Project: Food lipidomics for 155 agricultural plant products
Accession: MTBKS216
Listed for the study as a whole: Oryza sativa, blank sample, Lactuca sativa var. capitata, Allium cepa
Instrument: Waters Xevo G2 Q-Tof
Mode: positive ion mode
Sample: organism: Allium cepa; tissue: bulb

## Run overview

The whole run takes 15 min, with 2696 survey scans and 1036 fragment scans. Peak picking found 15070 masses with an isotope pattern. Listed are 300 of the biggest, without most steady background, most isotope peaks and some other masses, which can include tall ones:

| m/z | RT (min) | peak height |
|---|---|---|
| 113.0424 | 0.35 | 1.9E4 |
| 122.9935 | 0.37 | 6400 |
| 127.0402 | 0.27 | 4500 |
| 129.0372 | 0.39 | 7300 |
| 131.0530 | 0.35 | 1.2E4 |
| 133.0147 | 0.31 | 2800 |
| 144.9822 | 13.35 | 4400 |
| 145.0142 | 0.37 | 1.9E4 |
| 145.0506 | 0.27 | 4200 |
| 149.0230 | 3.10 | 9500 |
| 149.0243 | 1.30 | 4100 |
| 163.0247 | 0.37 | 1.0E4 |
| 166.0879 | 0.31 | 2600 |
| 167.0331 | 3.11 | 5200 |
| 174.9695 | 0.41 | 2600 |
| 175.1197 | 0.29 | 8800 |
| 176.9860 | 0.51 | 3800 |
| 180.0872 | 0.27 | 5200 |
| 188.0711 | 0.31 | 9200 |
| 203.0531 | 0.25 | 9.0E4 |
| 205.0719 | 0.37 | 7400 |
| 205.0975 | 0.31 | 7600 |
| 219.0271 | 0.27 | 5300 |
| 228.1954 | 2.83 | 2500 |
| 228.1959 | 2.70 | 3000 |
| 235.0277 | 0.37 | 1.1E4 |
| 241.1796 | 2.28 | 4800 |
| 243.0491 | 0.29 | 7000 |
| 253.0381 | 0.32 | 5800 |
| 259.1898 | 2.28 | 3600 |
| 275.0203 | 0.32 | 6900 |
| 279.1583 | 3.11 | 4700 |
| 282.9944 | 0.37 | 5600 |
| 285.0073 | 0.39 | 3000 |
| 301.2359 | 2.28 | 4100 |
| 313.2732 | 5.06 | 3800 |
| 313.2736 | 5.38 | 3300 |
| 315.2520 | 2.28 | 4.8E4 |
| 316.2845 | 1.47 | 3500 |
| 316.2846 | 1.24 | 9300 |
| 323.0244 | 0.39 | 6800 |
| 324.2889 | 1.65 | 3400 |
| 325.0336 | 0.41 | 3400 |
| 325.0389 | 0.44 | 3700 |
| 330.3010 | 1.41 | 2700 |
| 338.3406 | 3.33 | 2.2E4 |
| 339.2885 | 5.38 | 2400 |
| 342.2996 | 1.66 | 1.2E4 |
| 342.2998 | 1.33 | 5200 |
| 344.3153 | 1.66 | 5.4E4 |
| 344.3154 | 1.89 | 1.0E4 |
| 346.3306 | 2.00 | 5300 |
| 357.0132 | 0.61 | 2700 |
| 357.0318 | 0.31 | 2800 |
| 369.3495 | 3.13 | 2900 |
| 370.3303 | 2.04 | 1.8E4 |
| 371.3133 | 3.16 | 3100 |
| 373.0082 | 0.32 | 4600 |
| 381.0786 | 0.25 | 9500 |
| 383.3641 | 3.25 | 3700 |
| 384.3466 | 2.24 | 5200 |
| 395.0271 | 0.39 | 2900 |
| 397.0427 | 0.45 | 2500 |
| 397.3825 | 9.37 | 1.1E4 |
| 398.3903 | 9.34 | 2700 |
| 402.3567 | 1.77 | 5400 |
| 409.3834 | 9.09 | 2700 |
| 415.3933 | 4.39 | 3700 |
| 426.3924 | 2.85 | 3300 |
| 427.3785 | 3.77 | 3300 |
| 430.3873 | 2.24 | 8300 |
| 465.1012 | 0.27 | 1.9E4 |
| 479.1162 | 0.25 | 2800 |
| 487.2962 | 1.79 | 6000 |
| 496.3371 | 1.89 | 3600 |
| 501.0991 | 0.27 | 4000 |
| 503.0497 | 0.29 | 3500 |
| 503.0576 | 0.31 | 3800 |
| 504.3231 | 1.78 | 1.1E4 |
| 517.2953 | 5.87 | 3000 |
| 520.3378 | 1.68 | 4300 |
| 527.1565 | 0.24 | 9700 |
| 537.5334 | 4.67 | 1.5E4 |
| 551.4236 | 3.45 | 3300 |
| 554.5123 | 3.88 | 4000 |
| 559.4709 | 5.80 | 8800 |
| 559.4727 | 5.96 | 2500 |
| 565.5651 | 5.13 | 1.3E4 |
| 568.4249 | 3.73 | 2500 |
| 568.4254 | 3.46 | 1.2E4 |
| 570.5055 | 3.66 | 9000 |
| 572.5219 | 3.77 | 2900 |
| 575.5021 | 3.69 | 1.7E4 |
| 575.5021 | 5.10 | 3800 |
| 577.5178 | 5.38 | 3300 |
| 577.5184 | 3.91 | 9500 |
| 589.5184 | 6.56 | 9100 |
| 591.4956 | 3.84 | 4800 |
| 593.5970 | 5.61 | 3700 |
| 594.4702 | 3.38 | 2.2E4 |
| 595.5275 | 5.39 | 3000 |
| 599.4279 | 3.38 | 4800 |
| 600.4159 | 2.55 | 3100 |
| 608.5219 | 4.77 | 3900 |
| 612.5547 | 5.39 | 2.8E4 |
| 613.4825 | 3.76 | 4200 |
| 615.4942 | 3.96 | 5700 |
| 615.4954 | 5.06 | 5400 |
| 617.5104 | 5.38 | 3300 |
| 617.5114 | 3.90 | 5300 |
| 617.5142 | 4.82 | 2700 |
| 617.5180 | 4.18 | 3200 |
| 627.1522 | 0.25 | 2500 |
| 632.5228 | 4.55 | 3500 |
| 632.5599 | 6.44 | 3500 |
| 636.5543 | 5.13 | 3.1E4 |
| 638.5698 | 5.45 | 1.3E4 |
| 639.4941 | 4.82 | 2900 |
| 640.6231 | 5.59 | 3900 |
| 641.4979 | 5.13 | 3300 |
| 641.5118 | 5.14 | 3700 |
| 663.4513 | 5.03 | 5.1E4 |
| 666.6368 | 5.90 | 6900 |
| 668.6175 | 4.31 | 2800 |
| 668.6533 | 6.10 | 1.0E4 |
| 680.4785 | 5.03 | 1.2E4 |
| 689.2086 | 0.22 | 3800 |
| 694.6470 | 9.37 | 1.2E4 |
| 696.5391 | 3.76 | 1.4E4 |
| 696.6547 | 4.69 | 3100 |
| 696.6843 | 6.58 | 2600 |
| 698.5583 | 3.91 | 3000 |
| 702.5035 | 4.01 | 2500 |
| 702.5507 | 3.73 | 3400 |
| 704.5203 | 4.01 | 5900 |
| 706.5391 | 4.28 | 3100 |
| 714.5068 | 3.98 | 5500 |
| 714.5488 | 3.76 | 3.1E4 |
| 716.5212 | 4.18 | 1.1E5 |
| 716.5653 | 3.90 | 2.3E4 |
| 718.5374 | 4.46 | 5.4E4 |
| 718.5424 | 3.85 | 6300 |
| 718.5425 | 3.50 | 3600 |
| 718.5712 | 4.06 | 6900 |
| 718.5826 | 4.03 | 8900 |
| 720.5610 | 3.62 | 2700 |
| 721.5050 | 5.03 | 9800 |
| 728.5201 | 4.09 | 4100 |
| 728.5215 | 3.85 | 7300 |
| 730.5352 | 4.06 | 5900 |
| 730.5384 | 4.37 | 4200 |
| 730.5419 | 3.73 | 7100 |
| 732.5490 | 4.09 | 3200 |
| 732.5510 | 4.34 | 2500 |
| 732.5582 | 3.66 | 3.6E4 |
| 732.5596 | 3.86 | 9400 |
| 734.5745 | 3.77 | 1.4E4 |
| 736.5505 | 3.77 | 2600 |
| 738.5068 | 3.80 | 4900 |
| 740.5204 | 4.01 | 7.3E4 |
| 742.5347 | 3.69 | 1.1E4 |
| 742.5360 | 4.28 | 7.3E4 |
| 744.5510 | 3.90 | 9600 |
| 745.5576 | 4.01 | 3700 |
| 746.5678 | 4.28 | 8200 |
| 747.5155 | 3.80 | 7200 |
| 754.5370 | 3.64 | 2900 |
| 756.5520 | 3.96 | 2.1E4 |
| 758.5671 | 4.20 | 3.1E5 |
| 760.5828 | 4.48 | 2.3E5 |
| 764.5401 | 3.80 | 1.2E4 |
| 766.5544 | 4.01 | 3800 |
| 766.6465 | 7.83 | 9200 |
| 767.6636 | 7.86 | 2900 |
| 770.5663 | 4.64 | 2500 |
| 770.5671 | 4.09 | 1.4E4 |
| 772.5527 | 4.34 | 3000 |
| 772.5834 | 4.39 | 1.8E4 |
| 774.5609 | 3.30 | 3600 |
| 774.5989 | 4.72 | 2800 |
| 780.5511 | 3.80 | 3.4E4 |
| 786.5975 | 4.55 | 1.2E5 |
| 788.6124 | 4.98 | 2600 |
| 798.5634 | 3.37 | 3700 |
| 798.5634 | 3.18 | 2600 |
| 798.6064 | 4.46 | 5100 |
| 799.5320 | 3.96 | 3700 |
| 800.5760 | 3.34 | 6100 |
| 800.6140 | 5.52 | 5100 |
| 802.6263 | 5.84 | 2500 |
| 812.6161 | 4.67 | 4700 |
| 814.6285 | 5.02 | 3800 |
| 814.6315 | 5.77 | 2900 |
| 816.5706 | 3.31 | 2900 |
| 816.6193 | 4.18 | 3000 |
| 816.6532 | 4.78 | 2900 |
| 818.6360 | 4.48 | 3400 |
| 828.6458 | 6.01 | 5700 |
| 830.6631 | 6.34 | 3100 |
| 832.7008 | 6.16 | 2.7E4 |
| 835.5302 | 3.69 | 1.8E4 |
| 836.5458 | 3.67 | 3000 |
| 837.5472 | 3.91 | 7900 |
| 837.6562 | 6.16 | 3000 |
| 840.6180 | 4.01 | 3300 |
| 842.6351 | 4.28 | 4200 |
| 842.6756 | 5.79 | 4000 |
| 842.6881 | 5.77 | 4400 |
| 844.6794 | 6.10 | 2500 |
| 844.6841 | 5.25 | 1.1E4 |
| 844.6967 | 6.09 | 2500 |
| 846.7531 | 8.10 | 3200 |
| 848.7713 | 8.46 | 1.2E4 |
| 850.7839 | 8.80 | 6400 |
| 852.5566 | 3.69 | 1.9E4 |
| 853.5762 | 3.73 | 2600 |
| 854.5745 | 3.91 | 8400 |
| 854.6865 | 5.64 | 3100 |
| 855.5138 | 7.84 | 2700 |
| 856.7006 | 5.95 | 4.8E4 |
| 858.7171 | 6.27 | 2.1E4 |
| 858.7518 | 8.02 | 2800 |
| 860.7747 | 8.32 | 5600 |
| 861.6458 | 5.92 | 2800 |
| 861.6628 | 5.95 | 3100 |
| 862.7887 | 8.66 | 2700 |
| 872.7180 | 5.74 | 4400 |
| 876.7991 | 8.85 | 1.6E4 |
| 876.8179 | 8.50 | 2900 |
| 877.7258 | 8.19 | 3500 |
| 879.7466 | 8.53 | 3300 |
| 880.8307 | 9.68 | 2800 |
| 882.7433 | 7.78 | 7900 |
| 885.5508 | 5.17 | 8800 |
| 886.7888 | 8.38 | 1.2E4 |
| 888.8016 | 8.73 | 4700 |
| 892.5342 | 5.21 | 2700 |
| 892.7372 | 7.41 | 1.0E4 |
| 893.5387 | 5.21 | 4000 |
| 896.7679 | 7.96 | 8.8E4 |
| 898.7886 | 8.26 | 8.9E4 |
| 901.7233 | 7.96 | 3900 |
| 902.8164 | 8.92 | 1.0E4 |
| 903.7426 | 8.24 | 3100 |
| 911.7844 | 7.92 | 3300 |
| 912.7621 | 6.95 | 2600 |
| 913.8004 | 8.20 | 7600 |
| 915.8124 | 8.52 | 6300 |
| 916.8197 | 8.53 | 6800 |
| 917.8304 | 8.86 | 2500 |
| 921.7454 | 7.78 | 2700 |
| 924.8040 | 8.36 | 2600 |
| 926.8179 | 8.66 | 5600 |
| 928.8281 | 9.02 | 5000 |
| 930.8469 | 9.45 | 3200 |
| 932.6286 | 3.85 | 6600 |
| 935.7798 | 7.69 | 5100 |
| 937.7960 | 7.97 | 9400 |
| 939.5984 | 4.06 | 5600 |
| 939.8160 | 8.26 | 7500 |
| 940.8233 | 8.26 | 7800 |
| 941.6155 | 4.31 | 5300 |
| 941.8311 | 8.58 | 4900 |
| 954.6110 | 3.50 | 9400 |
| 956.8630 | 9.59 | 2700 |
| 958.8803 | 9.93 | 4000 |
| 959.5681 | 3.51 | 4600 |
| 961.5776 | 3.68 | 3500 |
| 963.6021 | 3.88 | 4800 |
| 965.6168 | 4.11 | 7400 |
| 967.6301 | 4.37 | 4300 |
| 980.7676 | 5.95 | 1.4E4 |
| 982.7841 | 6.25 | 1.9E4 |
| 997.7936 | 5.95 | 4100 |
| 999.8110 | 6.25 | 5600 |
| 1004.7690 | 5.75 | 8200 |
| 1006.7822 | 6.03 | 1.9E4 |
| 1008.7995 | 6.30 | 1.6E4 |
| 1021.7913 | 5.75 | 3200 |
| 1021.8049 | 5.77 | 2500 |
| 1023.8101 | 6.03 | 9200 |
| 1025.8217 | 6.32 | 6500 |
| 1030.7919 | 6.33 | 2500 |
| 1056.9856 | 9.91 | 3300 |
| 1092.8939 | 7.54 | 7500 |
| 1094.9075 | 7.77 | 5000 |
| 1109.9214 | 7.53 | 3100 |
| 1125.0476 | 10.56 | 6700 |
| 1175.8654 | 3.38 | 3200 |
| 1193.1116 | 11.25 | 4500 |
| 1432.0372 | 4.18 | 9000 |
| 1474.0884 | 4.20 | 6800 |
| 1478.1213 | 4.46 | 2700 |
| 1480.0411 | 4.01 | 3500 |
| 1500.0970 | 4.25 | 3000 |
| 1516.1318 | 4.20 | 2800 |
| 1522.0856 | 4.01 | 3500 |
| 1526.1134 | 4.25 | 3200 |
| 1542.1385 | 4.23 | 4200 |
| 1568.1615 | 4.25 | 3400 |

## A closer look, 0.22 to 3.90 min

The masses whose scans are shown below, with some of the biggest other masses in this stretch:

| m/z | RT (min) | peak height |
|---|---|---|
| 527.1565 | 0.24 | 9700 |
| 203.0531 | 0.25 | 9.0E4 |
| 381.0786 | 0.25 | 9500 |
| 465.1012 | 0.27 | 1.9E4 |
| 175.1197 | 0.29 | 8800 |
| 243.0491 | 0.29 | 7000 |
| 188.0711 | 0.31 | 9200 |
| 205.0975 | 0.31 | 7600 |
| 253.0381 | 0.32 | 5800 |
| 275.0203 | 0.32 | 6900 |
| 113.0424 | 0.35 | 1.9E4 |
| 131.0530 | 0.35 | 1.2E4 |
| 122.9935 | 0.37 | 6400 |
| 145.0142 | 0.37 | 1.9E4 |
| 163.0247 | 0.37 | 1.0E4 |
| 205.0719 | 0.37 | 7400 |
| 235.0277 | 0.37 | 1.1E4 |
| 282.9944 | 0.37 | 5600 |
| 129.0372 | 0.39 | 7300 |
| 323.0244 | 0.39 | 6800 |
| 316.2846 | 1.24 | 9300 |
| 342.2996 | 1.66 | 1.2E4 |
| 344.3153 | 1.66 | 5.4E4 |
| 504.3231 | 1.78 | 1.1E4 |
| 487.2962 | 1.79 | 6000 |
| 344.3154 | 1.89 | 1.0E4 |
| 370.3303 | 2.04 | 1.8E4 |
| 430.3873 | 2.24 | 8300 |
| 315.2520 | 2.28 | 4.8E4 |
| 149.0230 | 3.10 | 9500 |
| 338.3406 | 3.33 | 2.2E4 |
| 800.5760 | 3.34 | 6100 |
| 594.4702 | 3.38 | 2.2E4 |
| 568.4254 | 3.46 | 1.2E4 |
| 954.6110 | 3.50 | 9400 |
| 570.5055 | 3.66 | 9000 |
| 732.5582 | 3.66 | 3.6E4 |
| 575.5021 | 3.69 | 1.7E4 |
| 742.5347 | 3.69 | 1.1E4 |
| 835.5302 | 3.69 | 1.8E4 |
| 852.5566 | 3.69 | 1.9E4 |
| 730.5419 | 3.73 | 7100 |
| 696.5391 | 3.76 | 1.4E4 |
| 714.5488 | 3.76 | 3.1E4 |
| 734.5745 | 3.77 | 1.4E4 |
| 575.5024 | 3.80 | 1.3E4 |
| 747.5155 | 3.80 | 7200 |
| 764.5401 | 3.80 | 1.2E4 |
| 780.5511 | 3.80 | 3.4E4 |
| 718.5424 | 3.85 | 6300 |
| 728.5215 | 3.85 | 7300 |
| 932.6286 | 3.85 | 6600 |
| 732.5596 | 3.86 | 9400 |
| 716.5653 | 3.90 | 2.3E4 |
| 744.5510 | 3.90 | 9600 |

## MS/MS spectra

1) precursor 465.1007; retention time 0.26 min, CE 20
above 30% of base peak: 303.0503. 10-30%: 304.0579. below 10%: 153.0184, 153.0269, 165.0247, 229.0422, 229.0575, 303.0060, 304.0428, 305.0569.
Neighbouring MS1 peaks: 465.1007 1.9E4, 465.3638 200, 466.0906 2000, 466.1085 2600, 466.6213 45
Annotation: Neutral formula C21H20O12 ([M+H]+); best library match Spiraeoside, SMILES OC1C(CO)OC(Oc2ccc(-c3oc4cc(O)cc(O)c4c(=O)c3O)cc2O)C(O)C1O. Regioisomers cannot be ruled out by MS2. Class: Phenylpropanoids and polyketides / Flavonoids.
Peak formulas, by exact mass:
- 303.0503 = C15H11O7+

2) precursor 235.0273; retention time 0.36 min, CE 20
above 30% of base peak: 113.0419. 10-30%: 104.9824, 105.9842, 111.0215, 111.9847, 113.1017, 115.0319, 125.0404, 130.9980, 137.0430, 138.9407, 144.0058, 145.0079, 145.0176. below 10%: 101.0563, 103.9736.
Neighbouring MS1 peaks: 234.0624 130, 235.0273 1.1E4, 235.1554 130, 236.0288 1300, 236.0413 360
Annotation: C9H15OS3+; most likely C9H14OS3 as [M+H]+. No structure assigned. This scan alone may not settle the call.
Peak formulas, by exact mass:
- 104.9824 = C3H5S2+
- 113.0419 = C6H9S+
- 125.0404 = C7H9S+
- 130.9980 = C5H7S2+
- 137.0430 = C8H9S+
Possible structures for C9H14OS3 [M+H]+ (probability):
- 0.37 Ajoene, C=CCSSC=CC[S+]([O-])CC=C
- 0.06 4-prop-2-enyl-3-prop-2-enylsulfinyldithiolane, C=CCC1CSSC1S(=O)CC=C
- 0.57 none of these

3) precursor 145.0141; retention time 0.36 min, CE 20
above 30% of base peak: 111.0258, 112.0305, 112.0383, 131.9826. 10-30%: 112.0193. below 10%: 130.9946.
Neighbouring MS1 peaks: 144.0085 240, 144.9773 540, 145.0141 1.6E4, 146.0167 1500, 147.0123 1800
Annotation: Composition C6H9S2+; not identified further. This scan alone may not settle the call. Much of the strong signal is not assigned to this ion.

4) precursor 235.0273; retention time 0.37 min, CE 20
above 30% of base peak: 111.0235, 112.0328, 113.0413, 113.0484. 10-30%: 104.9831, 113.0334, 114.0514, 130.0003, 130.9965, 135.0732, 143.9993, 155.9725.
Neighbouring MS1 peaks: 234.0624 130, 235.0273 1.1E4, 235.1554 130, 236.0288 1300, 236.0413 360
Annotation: Best ion formula, uncertain: C9H15OS3+. This scan alone may not settle the call.

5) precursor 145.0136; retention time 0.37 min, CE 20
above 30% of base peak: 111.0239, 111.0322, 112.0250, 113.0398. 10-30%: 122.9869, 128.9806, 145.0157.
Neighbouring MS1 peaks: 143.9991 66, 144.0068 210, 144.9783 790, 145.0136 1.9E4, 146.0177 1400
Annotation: Best ion formula, uncertain: C6H9S2+. Possibly formed in the source. Much of the strong signal is not assigned to this ion.

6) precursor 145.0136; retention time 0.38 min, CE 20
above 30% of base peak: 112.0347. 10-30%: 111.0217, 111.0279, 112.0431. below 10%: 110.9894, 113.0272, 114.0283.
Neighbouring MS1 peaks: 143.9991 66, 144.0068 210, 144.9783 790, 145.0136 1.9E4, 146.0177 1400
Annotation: C6H9S2+; most likely C6H8S2 as [M+H]+. No structure assigned.
Peak formulas, by exact mass:
- 111.0279 = C6H7S+ (loss of H2S)
Possible structures for C6H8S2 [M+H]+ (probability):
- 0.12 cyclohexane-1,4-dithione, S=C1CCC(=S)CC1
- 0.11 2,4-dimethylthiophene-3-thiol, Cc1csc(C)c1S
- 0.77 none of these

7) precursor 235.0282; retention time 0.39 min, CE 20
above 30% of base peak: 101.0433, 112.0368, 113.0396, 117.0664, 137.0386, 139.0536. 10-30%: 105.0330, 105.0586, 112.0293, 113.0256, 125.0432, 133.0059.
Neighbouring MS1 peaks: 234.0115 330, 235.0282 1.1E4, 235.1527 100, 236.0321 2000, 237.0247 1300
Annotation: Best ion formula, uncertain: C9H15OS3+. This scan alone may not settle the call.

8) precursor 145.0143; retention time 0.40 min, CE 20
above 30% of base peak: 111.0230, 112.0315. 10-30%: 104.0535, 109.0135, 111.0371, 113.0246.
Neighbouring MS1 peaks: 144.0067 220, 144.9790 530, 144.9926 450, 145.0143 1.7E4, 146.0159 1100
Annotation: Composition C6H9S2+; not identified further. This scan alone may not settle the call. Much of the strong signal is not assigned to this ion.

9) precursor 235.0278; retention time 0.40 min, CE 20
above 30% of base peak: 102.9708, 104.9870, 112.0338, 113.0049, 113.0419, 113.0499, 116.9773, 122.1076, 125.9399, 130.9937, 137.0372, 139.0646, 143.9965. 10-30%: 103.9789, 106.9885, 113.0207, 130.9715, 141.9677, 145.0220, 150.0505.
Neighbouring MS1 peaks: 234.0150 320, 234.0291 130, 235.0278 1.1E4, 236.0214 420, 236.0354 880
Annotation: Best ion formula, uncertain: C9H15OS3+. This scan alone may not settle the call. Much of the strong signal is not assigned to this ion.

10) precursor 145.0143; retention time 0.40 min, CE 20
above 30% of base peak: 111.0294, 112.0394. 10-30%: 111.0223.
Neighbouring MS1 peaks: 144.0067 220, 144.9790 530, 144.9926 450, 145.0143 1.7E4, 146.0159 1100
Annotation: Best ion formula, uncertain: C6H9S2+. This scan alone may not settle the call. Much of the strong signal is not assigned to this ion.

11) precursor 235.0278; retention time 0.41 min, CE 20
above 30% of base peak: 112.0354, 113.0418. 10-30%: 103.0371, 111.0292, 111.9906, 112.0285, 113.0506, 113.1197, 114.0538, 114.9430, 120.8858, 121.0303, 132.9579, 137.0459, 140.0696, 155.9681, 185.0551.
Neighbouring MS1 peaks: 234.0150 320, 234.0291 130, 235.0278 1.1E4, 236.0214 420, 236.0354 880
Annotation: Best ion formula, uncertain: C9H15OS3+. This scan alone may not settle the call. Much of the strong signal is not assigned to this ion.

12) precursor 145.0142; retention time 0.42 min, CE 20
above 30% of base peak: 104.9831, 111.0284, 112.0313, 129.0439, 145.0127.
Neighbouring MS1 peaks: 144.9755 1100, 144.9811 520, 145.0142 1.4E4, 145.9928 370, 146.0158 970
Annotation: Composition C6H9S2+; not identified further. This scan alone may not settle the call. Much of the strong signal is not assigned to this ion.

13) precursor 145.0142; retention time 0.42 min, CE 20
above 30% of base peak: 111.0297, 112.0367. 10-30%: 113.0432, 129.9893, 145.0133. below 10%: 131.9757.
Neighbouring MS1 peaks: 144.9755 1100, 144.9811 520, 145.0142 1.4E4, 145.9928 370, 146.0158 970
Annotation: Best ion formula, uncertain: C6H9S2+. This scan alone may not settle the call. Much of the strong signal is not assigned to this ion.

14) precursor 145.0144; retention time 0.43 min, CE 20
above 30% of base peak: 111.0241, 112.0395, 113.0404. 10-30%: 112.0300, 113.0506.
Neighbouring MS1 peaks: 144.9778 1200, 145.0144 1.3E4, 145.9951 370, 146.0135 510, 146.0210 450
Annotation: Best ion formula, uncertain: C6H9S2+. This scan alone may not settle the call. Much of the strong signal is not assigned to this ion.

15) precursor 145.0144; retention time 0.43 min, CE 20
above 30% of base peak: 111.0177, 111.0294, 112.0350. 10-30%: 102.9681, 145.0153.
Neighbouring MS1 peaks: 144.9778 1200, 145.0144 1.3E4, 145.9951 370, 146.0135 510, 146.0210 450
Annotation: C6H9S2+; most likely C6H8S2 as [M+H]+. No structure assigned. This scan alone may not settle the call.
Peak formulas, by exact mass:
- 102.9681 = C3H3S2+ (loss of C3H6)
- 145.0153 = C6H9S2+ precursor
Possible structures for C6H8S2 [M+H]+ (probability):
- 0.09 cyclohexane-1,4-dithione, S=C1CCC(=S)CC1
- 0.09 2,4-dimethylthiophene-3-thiol, Cc1csc(C)c1S
- 0.82 none of these

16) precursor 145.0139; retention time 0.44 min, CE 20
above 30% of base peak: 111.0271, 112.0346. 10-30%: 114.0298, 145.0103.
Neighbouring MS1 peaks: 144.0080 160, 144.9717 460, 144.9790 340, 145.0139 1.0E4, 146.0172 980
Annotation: C6H9S2+; most likely C6H8S2 as [M+H]+. No structure assigned.
Peak formulas, by exact mass:
- 111.0271 = C6H7S+ (loss of H2S)
Possible structures for C6H8S2 [M+H]+ (probability):
- 0.15 3-ethenyl-3,6-dihydrodithiine, C=CC1C=CCSS1
- 0.05 3-ethenyl-3,4-dihydrodithiine, C=CC1CC=CSS1
- 0.05 2-methyl-5H-1,4-dithiepine, CC1=CSCC=CS1
- 0.75 none of these

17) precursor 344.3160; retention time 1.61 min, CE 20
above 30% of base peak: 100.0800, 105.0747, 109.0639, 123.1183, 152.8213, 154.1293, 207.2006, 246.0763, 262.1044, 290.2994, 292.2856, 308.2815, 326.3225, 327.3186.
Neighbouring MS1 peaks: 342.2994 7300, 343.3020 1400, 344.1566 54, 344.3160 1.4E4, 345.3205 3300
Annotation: Best ion formula, uncertain: C20H42NO3+. This scan alone may not settle the call. Much of the strong signal is not assigned to this ion.

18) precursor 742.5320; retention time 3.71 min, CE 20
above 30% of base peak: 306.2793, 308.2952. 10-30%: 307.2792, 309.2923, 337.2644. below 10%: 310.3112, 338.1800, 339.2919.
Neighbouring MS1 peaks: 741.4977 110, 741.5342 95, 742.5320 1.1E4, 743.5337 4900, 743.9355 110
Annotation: [M+H]+ of C41H76NO8P; a weak lead is LNAPE 36:3|LNAPE 18:2/N-18:1, CCCCCC=CCC=CCCCCCCCC(=O)OCC(O)COP(=O)(O)OCCNC(=O)CCCCCCCC=CCCCCCCCC or something close to it. This scan alone may not settle the call.
Peak formulas, by exact mass:
- 306.2793 = C20H36NO+
- 308.2952 = C20H38NO+
- 310.3112 = C20H40NO+
Possible structures for C41H76NO8P [M+H]+ (probability):
- 0.12 LNAPE 36:3|LNAPE 18:2/N-18:1, CCCCCC=CCC=CCCCCCCCC(=O)OCC(O)COP(=O)(O)OCCNC(=O)CCCCCCCC=CCCCCCCCC
- 0.08 CCCCCC=CCC=CCCCCCCCC(=O)OCC(O)COP(=O)(O)OCCNC(=O)CCCCCCCCCC=CCCCCCC
- 0.06 CCCCCCC=CC=CCCCCCCCC(=O)OCC(O)COP(=O)(O)OCCNC(=O)CCCCCCCC=CCCCCCCCC
- 0.06 CCCCCCC=CC=CCCCCCCCC(=O)OCC(O)COP(=O)(O)OCCNC(=O)CCCCCCCCCC=CCCCCCC
- 0.04 LNAPE 18:1/N-18:2, CCCCCC=CCC=CCCCCCCCC(=O)NCCOP(=O)(O)OCC(O)COC(=O)CCCCCCCC=CCCCCCCCC
- 0.64 none of these

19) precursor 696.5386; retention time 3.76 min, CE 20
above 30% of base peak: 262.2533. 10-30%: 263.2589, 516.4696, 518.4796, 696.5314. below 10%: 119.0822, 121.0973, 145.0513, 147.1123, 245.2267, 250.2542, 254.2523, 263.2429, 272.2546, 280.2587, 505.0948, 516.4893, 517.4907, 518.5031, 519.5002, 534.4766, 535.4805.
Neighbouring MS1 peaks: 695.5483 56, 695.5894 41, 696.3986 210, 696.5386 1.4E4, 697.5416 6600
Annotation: Composition C40H74NO8+; not identified further. Class: Sphingolipids.
Peak formulas, by exact mass:
- 145.0513 = C6H9O4+
- 250.2542 = C17H32N+
- 262.2533 = C18H32N+
- 518.4796 = C30H64NO5+
- 534.4766 = C30H64NO6+

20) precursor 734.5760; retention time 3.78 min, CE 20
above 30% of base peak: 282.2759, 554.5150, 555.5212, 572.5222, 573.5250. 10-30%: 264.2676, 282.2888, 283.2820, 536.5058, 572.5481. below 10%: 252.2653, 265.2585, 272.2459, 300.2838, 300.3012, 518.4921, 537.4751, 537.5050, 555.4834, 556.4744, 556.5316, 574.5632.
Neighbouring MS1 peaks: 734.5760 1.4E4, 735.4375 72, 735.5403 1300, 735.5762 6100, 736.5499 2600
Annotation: C40H80NO10+; most likely C40H79NO10 as [M+H]+. No structure assigned. Class: Sphingolipids.
Peak formulas, by exact mass:
- 264.2676 = C18H34N+
- 536.5058 = C34H66NO3+
- 537.5050 = C38H65O+
- 554.5150 = C34H68NO4+
- 556.5316 = C34H70NO4+
- 572.5222 = C34H70NO5+
- 573.5250 = C38H69O3+

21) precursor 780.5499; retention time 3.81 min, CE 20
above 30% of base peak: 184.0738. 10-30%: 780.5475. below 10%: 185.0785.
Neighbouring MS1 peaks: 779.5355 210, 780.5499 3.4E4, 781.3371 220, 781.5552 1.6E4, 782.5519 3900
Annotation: Level 3: PC 36:5 | C44H78NO8P | [M+H]+.

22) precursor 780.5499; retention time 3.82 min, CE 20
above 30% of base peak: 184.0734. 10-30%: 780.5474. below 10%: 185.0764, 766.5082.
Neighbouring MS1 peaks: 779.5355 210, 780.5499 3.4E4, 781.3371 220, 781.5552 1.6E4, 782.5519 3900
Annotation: C44H79NO8P+; most likely C44H78NO8P as [M+H]+. No structure assigned. Class: Glycerophospholipids.
Peak formulas, by exact mass:
- 184.0734 = C5H15NO4P+
- 780.5474 = C44H79NO8P+ precursor

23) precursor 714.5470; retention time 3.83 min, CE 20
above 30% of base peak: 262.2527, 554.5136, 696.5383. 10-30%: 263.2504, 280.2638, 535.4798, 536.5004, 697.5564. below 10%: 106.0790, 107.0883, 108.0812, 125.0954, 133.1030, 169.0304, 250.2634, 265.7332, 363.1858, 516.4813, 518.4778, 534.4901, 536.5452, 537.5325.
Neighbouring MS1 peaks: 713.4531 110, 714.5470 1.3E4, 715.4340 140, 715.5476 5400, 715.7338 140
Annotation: Probably HexCer 34:2;O3, C40H75NO9, as [M+H]+.
Peak formulas, by exact mass:
- 108.0812 = C7H10N+
- 125.0954 = C8H13O+
- 262.2527 = C18H32N+
- 280.2638 = C18H34NO+
- 516.4813 = C34H62NO2+
- 534.4901 = C34H64NO3+
- 536.5004 = C34H66NO3+
- 536.5452 = C35H70NO2+
- 554.5136 = C34H68NO4+
- 696.5383 = C40H74NO8+ (loss of H2O)

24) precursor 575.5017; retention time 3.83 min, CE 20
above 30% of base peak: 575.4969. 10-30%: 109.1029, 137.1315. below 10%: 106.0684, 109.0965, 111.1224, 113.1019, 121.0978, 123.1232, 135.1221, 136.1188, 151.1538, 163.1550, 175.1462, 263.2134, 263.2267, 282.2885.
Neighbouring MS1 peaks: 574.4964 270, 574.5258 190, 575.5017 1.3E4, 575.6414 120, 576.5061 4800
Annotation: Best ion formula, uncertain: C37H67O4+. This scan alone may not settle the call.

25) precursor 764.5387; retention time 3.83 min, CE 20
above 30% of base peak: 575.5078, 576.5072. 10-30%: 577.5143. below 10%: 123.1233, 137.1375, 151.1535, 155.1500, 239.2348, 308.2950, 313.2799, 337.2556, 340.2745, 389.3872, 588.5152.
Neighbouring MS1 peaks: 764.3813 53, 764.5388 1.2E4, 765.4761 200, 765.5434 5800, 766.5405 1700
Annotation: Best ion formula, uncertain: C40H79NO10P+. Class: Glycerophospholipids.
Peak formulas, by exact mass:
- 575.5078 = C37H67O4+
- 576.5072 = C33H71NO4P+

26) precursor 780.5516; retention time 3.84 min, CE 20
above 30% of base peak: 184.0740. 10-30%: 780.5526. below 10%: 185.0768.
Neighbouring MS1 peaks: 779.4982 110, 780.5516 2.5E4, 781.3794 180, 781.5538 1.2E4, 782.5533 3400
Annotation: Probably PC 36:5, C44H78NO8P, as [M+H]+. This scan alone may not settle the call.

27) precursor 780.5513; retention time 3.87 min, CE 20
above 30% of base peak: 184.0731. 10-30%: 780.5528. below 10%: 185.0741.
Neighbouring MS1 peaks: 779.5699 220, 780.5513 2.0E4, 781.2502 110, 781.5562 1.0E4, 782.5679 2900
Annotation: C44H79NO8P+; most likely C44H78NO8P as [M+H]+. No structure assigned. Class: Glycerophospholipids.
Peak formulas, by exact mass:
- 184.0731 = C5H15NO4P+
- 780.5528 = C44H79NO8P+ precursor

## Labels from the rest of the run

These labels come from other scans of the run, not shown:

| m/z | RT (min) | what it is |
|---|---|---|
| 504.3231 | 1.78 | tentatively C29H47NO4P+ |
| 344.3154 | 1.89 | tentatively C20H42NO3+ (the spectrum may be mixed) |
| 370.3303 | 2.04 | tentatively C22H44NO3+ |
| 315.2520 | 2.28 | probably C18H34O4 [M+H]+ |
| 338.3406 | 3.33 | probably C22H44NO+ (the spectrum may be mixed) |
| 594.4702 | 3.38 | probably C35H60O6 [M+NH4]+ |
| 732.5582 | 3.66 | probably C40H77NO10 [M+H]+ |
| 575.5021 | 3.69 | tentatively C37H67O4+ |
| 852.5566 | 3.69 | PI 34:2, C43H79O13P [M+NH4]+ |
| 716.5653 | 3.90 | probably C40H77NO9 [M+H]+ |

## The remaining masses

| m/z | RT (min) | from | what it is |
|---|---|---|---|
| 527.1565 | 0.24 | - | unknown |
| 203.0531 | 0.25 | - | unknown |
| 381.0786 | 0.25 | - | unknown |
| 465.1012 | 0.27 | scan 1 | putatively Spiraeoside or an isomer, C21H20O12 [M+H]+ |
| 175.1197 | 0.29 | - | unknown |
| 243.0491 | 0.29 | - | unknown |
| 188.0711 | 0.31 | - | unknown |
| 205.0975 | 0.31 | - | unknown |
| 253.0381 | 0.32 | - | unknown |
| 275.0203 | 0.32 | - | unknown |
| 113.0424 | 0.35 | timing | probably an in-source fragment of the molecule that gives 235.0277 (C9H14OS3) |
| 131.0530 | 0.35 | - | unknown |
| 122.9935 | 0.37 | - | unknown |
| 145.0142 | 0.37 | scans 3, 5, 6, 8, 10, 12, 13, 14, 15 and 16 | probably C6H8S2 [M+H]+ |
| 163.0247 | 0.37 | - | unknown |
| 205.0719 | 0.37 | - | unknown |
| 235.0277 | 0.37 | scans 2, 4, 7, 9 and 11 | probably C9H14OS3 [M+H]+ |
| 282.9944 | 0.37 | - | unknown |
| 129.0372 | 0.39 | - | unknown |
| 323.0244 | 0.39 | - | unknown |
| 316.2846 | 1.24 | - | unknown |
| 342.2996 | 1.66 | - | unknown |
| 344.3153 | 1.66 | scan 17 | tentatively C20H42NO3+ (the spectrum may be mixed) |
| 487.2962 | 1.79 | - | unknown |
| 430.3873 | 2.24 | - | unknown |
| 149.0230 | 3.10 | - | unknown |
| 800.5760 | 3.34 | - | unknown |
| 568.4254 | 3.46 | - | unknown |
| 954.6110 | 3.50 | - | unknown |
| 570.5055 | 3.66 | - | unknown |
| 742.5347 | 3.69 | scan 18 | tentatively LNAPE 36:3|LNAPE 18:2/N-18:1 or an isomer, C41H76NO8P [M+H]+ |
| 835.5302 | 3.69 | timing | probably [M+H]+ of the molecule that gives 852.5566 (PI 34:2) |
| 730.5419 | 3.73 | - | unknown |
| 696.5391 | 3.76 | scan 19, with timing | probably [M+H-H2O]+ of the molecule that gives 714.5488 (likely HexCer 34:2;O3) |
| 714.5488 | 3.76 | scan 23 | likely HexCer 34:2;O3, C40H75NO9 [M+H]+ |
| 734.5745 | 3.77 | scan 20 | probably C40H79NO10 [M+H]+ |
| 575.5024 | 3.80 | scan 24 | tentatively C37H67O4+ |
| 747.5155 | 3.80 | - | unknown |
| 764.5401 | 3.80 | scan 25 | tentatively C40H79NO10P+ |
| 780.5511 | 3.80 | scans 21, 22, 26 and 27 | PC 36:5, C44H78NO8P [M+H]+ |
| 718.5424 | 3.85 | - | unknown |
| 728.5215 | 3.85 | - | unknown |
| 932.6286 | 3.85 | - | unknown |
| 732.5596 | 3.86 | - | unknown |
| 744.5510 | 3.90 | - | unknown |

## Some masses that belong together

- At 0.37 min, 2 masses probably come from one molecule, C9H14OS3: 235.0277 [M+H]+ and 113.0424 fragment.
- At 3.69 min, 2 masses probably come from one molecule, PI 34:2 (C43H79O13P): 852.5566 [M+NH4]+ and 835.5302 [M+H]+.
- At 3.76 min, 2 masses probably come from one molecule, likely HexCer 34:2;O3 (C40H75NO9): 714.5488 [M+H]+ and 696.5391 [M+H-H2O]+.